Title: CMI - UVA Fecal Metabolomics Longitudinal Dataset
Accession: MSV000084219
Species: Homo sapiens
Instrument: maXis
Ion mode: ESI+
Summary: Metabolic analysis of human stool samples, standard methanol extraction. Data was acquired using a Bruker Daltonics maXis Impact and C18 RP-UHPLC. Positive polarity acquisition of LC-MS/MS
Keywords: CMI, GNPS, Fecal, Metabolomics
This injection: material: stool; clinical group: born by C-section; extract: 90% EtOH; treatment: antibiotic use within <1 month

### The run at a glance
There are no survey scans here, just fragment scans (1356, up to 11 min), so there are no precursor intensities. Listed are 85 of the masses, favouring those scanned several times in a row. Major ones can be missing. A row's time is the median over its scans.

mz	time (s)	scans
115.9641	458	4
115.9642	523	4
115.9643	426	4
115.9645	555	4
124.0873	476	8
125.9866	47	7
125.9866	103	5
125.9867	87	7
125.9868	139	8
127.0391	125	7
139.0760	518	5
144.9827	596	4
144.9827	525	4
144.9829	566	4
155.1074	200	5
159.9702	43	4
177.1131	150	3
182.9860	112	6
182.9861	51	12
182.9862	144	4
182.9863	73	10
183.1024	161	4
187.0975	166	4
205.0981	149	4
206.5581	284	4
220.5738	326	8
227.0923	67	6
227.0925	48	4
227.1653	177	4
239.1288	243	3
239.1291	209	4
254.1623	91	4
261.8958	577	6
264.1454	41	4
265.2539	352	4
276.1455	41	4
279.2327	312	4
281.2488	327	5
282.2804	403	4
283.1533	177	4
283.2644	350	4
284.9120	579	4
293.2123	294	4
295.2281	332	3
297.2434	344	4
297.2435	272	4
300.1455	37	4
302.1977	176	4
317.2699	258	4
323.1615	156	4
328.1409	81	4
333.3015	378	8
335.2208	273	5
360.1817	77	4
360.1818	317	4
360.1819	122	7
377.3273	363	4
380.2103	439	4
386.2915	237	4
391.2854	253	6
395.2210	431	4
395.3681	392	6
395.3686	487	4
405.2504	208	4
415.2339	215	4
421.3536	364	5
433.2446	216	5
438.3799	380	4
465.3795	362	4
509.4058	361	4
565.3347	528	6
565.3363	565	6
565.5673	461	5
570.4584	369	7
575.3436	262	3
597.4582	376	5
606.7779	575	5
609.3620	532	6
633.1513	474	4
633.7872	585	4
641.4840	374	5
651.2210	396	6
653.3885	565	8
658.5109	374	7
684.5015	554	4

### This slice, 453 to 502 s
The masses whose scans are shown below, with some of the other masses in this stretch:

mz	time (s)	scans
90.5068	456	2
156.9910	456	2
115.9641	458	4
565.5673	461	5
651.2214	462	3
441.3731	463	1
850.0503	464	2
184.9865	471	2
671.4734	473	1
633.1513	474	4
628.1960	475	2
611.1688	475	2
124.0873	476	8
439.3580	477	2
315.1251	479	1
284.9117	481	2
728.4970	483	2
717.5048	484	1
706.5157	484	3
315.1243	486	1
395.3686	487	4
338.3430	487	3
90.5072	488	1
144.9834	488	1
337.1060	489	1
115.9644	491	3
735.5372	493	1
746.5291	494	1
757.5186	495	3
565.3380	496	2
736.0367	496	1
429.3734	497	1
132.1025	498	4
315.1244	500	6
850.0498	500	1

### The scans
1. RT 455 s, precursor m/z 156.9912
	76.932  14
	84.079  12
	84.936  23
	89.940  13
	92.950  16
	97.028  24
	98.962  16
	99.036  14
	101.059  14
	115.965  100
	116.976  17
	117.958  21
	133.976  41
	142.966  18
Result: Likely inorganic or metal-containing ion. (p = 0.80)

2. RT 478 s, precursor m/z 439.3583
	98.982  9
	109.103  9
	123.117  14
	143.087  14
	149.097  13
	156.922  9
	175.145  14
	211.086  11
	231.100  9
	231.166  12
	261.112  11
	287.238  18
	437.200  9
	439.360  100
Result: Best ion formula, uncertain: C30H47O2+.

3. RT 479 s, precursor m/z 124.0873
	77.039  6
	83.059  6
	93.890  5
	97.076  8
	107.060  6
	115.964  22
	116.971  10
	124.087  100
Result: Best ion formula, uncertain: C6H10N3+.

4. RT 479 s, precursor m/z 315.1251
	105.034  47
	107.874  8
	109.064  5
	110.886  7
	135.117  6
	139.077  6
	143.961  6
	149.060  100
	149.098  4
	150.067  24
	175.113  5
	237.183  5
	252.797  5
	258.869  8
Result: Likely Diethylene glycol dibenzoate, O=C(OCCOCCOC(=O)c1ccccc1)c1ccccc1 or a close isomer (C18H18O5, [M+H]+). (p = 0.85).
Peak assignments:
175.113: C12H15O+
149.060: C9H9O2+
139.077: C8H11O2+
135.117: C10H15+
109.064: C7H9O+
105.034: C7H5O+
Ranked candidates for C18H18O5 [M+H]+:
0.42 Diethylene glycol dibenzoate, O=C(OCCOCCOC(=O)c1ccccc1)c1ccccc1
0.58 none of these

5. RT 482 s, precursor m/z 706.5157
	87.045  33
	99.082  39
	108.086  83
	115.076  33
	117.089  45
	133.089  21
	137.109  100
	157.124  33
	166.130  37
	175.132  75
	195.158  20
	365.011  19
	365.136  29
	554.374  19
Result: By mass alone: 137.109 C8H13N2+, 99.082 C6H11O+, 87.045 C4H7O2+.

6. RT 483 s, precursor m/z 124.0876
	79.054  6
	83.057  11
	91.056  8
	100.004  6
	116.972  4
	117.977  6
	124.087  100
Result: Best ion formula, uncertain: C6H10N3+.

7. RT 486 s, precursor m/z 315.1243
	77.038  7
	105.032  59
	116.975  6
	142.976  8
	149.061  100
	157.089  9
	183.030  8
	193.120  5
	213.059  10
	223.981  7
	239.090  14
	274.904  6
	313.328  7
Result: [M+H]+ of C18H18O5; best candidate, uncertain: Diethylene glycol dibenzoate, O=C(OCCOCCOC(=O)c1ccccc1)c1ccccc1. (p = 0.61).
Peak assignments:
183.030: C8H7O5+
149.061: C9H9O2+
77.038: C6H5+
Ranked candidates for C18H18O5 [M+H]+:
0.61 Diethylene glycol dibenzoate, O=C(OCCOCCOC(=O)c1ccccc1)c1ccccc1
0.04 2-[2-(2-benzoyloxyethoxy)ethyl]benzoic acid, O=C(OCCOCCc1ccccc1C(=O)O)c1ccccc1
0.35 none of these

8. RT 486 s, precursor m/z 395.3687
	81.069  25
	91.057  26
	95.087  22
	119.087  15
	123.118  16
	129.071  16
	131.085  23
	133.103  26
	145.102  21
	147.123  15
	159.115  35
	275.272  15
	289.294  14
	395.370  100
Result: Best ion formula, uncertain: C29H47+.

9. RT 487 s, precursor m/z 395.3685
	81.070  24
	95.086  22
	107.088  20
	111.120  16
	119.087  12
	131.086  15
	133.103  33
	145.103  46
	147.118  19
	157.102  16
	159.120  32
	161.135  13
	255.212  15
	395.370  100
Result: Best ion formula, uncertain: C29H47+. (p = 0.88). Likely class: Steroids and steroid derivatives.
Peak assignments:
395.370: C29H47+ precursor
255.212: C19H27+
157.102: C12H13+
147.118: C11H15+
145.103: C11H13+
133.103: C10H13+
131.086: C10H11+
119.087: C9H11+
95.086: C7H11+
81.070: C6H9+
Ranked candidates:
0.19 Ikshusterol, CCC(CCC(C)C1CCC2C3C(O)C=C4CC(O)CCC4(C)C3CCC12C)C(C)C as [M+H-2H2O]+
0.04 Stigmast-4-ene-3,6-diol, CCC(CCC(C)C1CCC2C3CC(O)C4=CC(O)CCC4(C)C3CCC12C)C(C)C as [M+H-2H2O]+
0.04 CCC(CCC(C)C1CCC2C3C=CC4=CC=CCC4(C)C3CCC12C)C(C)C as [M+H]+
0.73 none of these

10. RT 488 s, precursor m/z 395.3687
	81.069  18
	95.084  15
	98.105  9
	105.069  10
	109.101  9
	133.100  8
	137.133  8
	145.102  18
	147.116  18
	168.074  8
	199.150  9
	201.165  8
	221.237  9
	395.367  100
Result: Best ion formula, uncertain: C29H47+.

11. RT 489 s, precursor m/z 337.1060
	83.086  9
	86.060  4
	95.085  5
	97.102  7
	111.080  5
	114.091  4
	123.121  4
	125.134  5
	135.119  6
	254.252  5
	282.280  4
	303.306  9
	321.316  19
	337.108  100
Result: Best ion formula, uncertain: C18H18NaO5+. A better scan would help confirm this.

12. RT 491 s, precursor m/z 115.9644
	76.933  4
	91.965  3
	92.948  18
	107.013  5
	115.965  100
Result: Likely inorganic or metal-containing ion. A better scan would help confirm this. (p = 0.78)

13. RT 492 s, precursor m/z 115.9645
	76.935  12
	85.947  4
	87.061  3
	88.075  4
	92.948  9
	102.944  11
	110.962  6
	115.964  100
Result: Likely inorganic or metal-containing ion. (p = 0.80)

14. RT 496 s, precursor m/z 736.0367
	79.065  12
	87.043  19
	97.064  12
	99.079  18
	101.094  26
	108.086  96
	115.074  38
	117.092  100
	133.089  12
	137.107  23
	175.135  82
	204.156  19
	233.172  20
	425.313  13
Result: By mass alone: 87.043 C4H7O2+.

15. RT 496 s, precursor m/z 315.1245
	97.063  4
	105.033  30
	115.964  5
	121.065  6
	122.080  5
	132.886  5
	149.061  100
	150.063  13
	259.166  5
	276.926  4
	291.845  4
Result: [M+H]+ of C18H18O5; best candidate, uncertain: Diethylene glycol dibenzoate, O=C(OCCOCCOC(=O)c1ccccc1)c1ccccc1. (p = 0.68). Likely class: Benzene and substituted derivatives. A better scan would help confirm this.
Peak assignments:
149.061: C9H9O2+
121.065: C8H9O+
105.033: C7H5O+
Ranked candidates for C18H18O5 [M+H]+:
0.68 Diethylene glycol dibenzoate, O=C(OCCOCCOC(=O)c1ccccc1)c1ccccc1
0.32 none of these

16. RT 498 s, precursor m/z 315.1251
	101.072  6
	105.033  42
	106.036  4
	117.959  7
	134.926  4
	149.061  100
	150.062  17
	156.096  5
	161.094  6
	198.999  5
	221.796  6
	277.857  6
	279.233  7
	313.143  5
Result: [M+H]+ of C18H18O5; best candidate, uncertain: Diethylene glycol dibenzoate, O=C(OCCOCCOC(=O)c1ccccc1)c1ccccc1. (p = 0.67). Likely class: Benzene and substituted derivatives. A better scan would help confirm this.
Peak assignments:
149.061: C9H9O2+
105.033: C7H5O+
Ranked candidates for C18H18O5 [M+H]+:
0.67 Diethylene glycol dibenzoate, O=C(OCCOCCOC(=O)c1ccccc1)c1ccccc1
0.33 none of these

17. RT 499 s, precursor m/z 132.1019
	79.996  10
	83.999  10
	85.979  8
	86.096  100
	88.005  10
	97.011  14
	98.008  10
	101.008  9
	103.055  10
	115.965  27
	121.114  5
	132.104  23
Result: Tentatively Leucine, CC(C)CC(N)C(=O)O or a related isomer (C6H13NO2, [M+H]+). (p = 0.51). Likely class: Carboxylic acids and derivatives.
Peak assignments:
86.096: C5H12N+ loss of CH2O2

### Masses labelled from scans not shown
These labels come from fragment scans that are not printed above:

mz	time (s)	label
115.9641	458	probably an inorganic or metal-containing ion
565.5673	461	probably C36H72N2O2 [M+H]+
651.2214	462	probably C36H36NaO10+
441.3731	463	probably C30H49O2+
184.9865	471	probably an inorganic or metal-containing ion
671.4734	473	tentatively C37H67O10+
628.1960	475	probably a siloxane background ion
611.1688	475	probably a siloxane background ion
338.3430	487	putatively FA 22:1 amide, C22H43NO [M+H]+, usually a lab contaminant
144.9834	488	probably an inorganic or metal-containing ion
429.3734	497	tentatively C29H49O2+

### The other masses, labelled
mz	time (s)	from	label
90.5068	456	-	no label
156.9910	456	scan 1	probably an inorganic or metal-containing ion
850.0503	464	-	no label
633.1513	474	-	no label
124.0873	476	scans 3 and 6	tentatively C6H10N3+
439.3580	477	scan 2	tentatively C30H47O2+
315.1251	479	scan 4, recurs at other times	likely Diethylene glycol dibenzoate or an isomer, C18H18O5 [M+H]+, usually a lab contaminant (perhaps background, or a peak's tail)
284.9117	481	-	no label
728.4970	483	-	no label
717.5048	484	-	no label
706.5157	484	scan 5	no label
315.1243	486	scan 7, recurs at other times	tentatively Diethylene glycol dibenzoate, C18H18O5 [M+H]+, usually a lab contaminant (perhaps background, or a peak's tail)
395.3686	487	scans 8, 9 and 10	tentatively C29H47+
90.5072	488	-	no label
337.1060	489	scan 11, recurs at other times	tentatively C18H18NaO5+ (perhaps background, or a peak's tail)
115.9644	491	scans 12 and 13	probably an inorganic or metal-containing ion
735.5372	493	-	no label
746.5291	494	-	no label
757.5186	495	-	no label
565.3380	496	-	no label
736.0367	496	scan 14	no label
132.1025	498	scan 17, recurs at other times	tentatively Leucine or an isomer, C6H13NO2 [M+H]+ (perhaps background, or a peak's tail)
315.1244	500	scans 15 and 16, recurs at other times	tentatively Diethylene glycol dibenzoate, C18H18O5 [M+H]+, usually a lab contaminant (perhaps background, or a peak's tail)
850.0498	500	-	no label